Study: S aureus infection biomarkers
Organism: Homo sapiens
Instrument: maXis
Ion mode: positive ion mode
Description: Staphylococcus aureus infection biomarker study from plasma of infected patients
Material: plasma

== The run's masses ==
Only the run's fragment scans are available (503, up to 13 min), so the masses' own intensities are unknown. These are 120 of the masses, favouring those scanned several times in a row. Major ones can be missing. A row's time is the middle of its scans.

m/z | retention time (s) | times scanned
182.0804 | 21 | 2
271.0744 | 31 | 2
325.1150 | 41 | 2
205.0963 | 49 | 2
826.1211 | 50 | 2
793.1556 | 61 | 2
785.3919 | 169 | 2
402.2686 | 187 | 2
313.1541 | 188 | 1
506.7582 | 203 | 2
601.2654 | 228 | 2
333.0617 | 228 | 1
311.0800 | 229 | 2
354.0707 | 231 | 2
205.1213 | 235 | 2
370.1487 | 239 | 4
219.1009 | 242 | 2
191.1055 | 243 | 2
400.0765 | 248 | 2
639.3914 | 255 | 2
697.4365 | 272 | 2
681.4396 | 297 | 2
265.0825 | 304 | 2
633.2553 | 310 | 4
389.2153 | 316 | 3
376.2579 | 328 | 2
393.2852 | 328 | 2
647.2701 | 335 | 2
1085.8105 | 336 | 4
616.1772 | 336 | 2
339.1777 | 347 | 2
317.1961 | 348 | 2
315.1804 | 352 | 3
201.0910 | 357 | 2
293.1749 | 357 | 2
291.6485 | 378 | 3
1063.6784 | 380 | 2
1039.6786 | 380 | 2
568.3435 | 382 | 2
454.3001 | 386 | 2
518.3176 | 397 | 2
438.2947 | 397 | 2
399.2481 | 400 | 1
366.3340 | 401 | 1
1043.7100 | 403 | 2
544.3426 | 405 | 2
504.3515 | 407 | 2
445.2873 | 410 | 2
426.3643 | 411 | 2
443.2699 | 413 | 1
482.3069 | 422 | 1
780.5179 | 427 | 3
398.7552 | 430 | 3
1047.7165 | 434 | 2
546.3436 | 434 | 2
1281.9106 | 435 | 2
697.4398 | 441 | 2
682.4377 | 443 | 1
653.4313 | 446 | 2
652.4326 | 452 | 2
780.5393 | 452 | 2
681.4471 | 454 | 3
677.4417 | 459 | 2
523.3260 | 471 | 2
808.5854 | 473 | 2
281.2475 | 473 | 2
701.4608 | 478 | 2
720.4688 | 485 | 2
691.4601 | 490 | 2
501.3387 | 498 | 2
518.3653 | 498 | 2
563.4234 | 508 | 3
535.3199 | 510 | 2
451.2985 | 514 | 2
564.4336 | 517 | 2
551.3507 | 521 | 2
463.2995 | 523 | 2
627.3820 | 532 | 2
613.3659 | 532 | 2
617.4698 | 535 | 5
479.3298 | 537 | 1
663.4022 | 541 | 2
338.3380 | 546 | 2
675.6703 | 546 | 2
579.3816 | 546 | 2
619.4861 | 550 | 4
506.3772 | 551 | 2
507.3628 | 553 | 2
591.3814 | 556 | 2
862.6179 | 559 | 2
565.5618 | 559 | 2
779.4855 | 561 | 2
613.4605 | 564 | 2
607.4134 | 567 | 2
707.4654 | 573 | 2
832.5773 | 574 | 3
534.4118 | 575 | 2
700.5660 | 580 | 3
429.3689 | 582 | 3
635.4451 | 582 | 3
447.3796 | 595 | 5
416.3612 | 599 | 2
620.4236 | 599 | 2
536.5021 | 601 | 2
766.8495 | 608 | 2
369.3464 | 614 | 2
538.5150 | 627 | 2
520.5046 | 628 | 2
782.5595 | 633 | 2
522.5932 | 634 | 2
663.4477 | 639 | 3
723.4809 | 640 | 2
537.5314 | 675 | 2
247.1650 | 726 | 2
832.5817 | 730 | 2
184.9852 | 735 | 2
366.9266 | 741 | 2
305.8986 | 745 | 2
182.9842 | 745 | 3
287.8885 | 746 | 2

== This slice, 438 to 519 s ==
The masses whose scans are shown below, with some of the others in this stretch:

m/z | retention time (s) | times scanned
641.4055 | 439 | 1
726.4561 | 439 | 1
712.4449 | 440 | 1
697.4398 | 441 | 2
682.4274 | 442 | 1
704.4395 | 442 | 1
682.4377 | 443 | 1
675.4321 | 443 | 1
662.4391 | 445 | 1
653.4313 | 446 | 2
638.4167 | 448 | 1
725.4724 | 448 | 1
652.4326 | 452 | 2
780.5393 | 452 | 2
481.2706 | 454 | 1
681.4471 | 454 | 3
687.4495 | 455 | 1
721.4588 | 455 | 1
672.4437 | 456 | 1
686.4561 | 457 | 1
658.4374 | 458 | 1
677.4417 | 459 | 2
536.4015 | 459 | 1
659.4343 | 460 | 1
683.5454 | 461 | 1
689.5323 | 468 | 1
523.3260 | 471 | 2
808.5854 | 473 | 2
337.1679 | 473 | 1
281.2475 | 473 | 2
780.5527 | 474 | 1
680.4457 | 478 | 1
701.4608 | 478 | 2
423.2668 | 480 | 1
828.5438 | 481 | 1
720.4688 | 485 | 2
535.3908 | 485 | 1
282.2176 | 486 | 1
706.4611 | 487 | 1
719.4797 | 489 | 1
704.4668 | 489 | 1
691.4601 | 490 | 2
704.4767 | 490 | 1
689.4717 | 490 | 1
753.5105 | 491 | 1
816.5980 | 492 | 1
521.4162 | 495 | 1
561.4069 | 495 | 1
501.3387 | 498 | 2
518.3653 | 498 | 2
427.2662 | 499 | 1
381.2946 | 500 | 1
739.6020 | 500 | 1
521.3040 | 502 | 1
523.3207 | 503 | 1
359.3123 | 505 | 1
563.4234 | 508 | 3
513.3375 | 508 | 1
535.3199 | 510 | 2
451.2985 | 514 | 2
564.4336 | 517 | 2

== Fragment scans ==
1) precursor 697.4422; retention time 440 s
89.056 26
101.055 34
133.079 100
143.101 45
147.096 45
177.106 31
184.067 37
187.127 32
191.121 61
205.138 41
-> Ion formula probably C36H66NaO11+. This ion alone may not settle the call. Much of the strong signal is not assigned to this ion.

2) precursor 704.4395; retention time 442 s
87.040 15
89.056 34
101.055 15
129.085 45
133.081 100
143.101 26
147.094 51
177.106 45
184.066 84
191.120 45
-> Ion formula probably C32H66NO15+. The call may need more than this one scan. Much of the strong signal is not assigned to this ion.

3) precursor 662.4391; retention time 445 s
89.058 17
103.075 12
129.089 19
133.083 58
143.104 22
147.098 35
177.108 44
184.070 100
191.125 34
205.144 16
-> By mass alone: 89.058 C4H9O2+. No confident formula. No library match.

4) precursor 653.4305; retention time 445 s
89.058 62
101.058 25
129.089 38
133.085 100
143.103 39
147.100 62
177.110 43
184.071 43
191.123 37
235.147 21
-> By mass alone: 89.058 C4H9O2+. No confident formula. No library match.

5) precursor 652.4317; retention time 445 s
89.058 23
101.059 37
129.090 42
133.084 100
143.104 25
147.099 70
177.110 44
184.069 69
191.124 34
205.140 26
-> A weak lead: PC 28:4, C36H64NO8P, [M+H-H2O]+. Confidence 0.59.
Peak formulas, by exact mass: 129.090 = C7H13O2+ | 101.059 = C5H9O2+

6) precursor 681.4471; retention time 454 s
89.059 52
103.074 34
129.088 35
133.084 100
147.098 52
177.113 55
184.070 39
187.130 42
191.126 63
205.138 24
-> By mass alone: 89.059 C4H9O2+. No confident formula. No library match.

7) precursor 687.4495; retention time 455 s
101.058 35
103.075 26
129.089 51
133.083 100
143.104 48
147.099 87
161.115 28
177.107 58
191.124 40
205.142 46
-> No confident formula. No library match.

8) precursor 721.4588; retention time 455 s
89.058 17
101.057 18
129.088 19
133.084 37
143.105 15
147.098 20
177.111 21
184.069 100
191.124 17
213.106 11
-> By mass alone: 89.058 C4H9O2+. No confident formula. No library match.

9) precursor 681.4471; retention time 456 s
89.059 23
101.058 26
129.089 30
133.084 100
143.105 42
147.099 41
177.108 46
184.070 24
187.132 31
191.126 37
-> By mass alone: 89.059 C4H9O2+. No confident formula. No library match.

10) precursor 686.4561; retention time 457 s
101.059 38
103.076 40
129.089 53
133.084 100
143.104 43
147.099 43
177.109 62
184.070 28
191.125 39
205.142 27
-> No confident formula. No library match.

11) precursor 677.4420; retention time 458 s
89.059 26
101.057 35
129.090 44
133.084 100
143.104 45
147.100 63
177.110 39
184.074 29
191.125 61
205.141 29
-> By mass alone: 89.059 C4H9O2+. No confident formula. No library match.

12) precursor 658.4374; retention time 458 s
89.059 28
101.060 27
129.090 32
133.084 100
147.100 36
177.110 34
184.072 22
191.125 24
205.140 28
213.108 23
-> By mass alone: 89.059 C4H9O2+. No confident formula. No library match.

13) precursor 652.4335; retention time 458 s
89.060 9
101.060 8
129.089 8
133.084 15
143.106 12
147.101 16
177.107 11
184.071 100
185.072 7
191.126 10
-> Level 3: PC O-28:6 | C36H62NO7P | [M+H]+.
Peak formulas, by exact mass: 191.126 = C9H19O4+ | 184.071 = C5H15NO4P+ | 147.101 = C7H15O3+ | 143.106 = C8H15O2+ | 129.089 = C7H13O2+ | 101.060 = C5H9O2+

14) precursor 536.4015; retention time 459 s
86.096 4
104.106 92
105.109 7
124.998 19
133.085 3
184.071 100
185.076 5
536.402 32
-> A weak lead: LPC O-20:1, C28H58NO6P, [M+H]+. Confidence 0.56.
Peak formulas, by exact mass: 536.402 = precursor | 184.071 = C5H15NO4P+ | 124.998 = C2H6O4P+ | 104.106 = C5H14NO+ | 86.096 = C5H12N+

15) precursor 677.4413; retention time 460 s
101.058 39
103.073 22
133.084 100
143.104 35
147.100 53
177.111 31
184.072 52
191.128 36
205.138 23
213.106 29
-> No confident formula. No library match.

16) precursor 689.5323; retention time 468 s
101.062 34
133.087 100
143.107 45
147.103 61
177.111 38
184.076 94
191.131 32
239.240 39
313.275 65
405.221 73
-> By mass alone: 143.107 C8H15O2+. No confident formula. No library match.

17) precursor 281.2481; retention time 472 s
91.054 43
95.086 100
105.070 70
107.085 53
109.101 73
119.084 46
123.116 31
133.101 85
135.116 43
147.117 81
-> Ion formula probably C18H33O2+. A better scan would help confirm this. Confidence 0.87.
Peak formulas, by exact mass: 147.117 = C11H15+ | 135.116 = C10H15+ (C8H18O2 lost) | 133.101 = C10H13+ | 123.116 = C9H15+ (C9H18O2 lost) | 119.084 = C9H11+ | 109.101 = C8H13+ (C10H20O2 lost) | 107.085 = C8H11+ (C10H22O2 lost) | 105.070 = C8H9+ | 95.086 = C7H11+ (C11H22O2 lost) | 91.054 = C7H7+

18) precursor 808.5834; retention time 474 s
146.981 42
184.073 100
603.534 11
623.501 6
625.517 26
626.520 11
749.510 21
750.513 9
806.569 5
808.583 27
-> Ion formula probably C44H84NNaO8P+. This ion alone may not settle the call. Confidence 0.68.
Peak formulas, by exact mass: 808.583 = precursor | 749.510 = C41H75NaO8P+ (C3H9N lost) | 146.981 = C2H5NaO4P+

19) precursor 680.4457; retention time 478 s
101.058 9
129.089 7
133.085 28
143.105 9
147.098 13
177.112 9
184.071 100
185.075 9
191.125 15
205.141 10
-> Ion formula probably C34H67NO10P+. Confidence 0.59. Likely class: Glycerophospholipids.
Peak formulas, by exact mass: 205.141 = C10H21O4+ | 191.125 = C9H19O4+ | 184.071 = C5H15NO4P+ | 143.105 = C8H15O2+ | 101.058 = C5H9O2+

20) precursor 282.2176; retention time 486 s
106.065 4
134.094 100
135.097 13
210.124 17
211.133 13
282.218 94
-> The ion is C20H28N+. A better scan would help confirm this. Much of the strong signal is not assigned to this ion.

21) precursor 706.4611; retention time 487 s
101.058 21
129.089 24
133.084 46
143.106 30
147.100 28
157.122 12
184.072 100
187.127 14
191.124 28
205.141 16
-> Ion formula probably C36H69NO10P+. Confidence 0.52.
Peak formulas, by exact mass: 205.141 = C10H21O4+ | 184.072 = C5H15NO4P+ | 157.122 = C9H17O2+ | 147.100 = C7H15O3+ | 143.106 = C8H15O2+ | 129.089 = C7H13O2+ | 101.058 = C5H9O2+

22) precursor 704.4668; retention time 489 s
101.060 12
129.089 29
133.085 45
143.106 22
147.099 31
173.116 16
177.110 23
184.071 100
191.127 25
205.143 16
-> No confident formula. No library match.

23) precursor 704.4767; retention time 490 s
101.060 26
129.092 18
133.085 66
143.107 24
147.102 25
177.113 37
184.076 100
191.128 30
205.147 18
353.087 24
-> No confident formula. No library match.

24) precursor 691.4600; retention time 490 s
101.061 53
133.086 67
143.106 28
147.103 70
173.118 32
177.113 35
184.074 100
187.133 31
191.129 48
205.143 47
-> By mass alone: 101.061 C5H9O2+. No confident formula. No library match.

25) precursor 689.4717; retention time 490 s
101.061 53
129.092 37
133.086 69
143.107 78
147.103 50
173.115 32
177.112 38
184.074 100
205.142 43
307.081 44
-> By mass alone: 143.107 C8H15O2+, 129.092 C7H13O2+, 101.061 C5H9O2+. No confident formula. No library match.

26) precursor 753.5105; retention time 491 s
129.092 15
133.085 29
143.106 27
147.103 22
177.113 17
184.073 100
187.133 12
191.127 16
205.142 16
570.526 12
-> By mass alone: 129.092 C7H13O2+. No confident formula. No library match.

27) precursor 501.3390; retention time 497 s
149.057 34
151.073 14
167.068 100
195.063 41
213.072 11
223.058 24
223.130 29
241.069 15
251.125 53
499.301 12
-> The ion is C27H49O8+. This ion alone may not settle the call. Confidence 0.93.
Peak formulas, by exact mass: 251.125 = C14H19O4+ | 241.069 = C11H13O6+ | 223.130 = C13H19O3+ | 223.058 = C11H11O5+ | 195.063 = C10H11O4+ | 167.068 = C9H11O3+

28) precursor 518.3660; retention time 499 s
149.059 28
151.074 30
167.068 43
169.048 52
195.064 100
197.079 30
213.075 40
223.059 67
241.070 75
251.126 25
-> Ion C27H52NO8+, likely [M+NH4]+ of C27H48O8; structure open. Confidence 0.95.
Peak formulas, by exact mass: 251.126 = C14H19O4+ | 241.070 = C11H13O6+ | 223.059 = C11H11O5+ | 213.075 = C10H13O5+ | 197.079 = C10H13O4+ | 195.064 = C10H11O4+ | 169.048 = C8H9O4+ | 167.068 = C9H11O3+ | 151.074 = C9H11O2+ | 149.059 = C9H9O2+

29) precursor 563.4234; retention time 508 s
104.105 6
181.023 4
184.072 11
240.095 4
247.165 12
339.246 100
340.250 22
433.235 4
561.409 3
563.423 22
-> Ion formula probably C32H60NaO6+. Confidence 0.59.
Peak formulas, by exact mass: 563.423 = precursor | 339.246 = C18H36NaO4+ | 247.165 = C14H24NaO2+

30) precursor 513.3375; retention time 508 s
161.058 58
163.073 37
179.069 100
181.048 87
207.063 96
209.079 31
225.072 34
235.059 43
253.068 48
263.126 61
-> Ion C28H49O8+, likely [M+H]+ of C28H48O8; structure open. Confidence 0.84.
Peak formulas, by exact mass: 263.126 = C15H19O4+ | 253.068 = C12H13O6+ | 235.059 = C12H11O5+ | 209.079 = C11H13O4+ | 207.063 = C11H11O4+ | 181.048 = C9H9O4+ | 179.069 = C10H11O3+ | 161.058 = C10H9O2+

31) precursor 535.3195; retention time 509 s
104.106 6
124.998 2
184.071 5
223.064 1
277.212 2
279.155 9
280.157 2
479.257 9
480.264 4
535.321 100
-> Elutes with scan 30, and the two masses fit one molecule, C28H48O8, as [M+H]+ there and [M+Na]+ here. Without that clue: Precursor loses C4H8 to 479.257. By mass alone: 104.106 C5H14NO+. No confident formula. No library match.

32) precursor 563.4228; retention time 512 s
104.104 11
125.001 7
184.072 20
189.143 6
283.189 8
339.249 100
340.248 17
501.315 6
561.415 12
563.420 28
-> Ion formula probably C32H60NaO6+. A better scan would help confirm this. Confidence 0.69.

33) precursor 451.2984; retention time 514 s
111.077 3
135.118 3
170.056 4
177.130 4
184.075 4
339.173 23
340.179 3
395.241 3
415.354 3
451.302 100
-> Ion formula probably C24H44NaO6+. A better scan would help confirm this. Confidence 0.69.
Peak formulas, by exact mass: 451.302 = precursor | 395.241 = C20H36NaO6+ (C4H8 lost) | 339.173 = C16H28NaO6+ (C8H16 lost) | 111.077 = C5H12NaO+

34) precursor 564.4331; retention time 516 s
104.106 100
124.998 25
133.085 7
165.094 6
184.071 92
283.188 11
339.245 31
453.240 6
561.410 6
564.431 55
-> A weak lead: LPC O-22:1, C30H62NO6P, [M+H]+. Confidence 0.87.
Peak formulas, by exact mass: 564.431 = precursor | 184.071 = C5H15NO4P+ | 124.998 = C2H6O4P+ | 104.106 = C5H14NO+

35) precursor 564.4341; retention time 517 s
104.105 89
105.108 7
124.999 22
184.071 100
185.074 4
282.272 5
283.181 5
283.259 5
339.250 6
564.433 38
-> A weak lead: LPC O-22:1, C30H62NO6P, [M+H]+. Confidence 0.91.
Peak formulas, by exact mass: 564.433 = precursor | 184.071 = C5H15NO4P+ | 124.999 = C2H6O4P+ | 104.105 = C5H14NO+

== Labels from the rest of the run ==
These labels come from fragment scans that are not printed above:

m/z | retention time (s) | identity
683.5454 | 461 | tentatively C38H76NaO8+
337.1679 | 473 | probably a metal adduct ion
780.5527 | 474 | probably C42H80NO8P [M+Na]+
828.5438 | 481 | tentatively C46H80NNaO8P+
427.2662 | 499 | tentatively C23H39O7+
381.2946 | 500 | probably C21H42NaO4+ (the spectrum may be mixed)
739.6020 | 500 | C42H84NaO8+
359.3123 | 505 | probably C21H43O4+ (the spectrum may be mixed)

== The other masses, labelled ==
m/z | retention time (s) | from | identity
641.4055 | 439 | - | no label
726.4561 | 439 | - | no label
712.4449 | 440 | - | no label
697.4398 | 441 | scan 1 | tentatively C36H66NaO11+ (the spectrum may be mixed)
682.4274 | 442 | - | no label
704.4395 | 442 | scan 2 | tentatively C32H66NO15+ (the spectrum may be mixed)
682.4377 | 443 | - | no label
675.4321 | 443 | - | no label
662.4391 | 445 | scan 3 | no label
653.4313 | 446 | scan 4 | no label
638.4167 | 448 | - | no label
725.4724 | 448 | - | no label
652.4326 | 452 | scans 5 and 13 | PC O-28:6, C36H62NO7P [M+H]+
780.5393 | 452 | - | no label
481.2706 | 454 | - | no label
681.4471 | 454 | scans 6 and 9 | no label
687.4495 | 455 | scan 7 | no label
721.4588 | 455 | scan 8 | no label
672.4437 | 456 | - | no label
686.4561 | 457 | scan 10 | no label
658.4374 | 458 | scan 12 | no label
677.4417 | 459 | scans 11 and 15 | no label
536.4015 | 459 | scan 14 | tentatively LPC O-20:1, C28H58NO6P [M+H]+
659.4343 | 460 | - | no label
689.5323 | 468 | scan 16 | no label
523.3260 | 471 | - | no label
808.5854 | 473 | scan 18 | tentatively C44H84NNaO8P+
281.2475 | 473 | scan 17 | tentatively C18H33O2+
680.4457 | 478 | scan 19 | tentatively C34H67NO10P+
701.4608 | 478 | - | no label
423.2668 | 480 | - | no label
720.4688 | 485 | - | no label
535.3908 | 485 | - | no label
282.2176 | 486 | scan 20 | probably C20H28N+ (the spectrum may be mixed)
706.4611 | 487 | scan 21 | tentatively C36H69NO10P+
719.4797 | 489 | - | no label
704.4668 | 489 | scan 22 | no label
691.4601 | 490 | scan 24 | no label
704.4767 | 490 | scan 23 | no label
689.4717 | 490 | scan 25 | no label
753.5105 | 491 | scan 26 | no label
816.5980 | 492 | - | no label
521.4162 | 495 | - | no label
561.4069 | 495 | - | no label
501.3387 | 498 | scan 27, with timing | probably [M+H]+ of the molecule that gives 518.3653 (C27H48O8)
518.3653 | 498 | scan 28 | probably C27H48O8 [M+NH4]+
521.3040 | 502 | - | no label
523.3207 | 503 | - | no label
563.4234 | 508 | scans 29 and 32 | tentatively C32H60NaO6+
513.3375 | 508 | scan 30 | probably C28H48O8 [M+H]+
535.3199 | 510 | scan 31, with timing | probably [M+Na]+ of the molecule that gives 513.3375 (C28H48O8)
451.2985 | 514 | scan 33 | tentatively C24H44NaO6+
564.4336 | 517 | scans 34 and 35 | tentatively LPC O-22:1, C30H62NO6P [M+H]+

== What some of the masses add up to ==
- At 498 s, 2 masses probably come from one molecule, C27H48O8: 518.3653 [M+NH4]+ and 501.3387 [M+H]+.
- At 508 s, 2 masses probably come from one molecule, C28H48O8: 513.3375 [M+H]+ and 535.3199 [M+Na]+.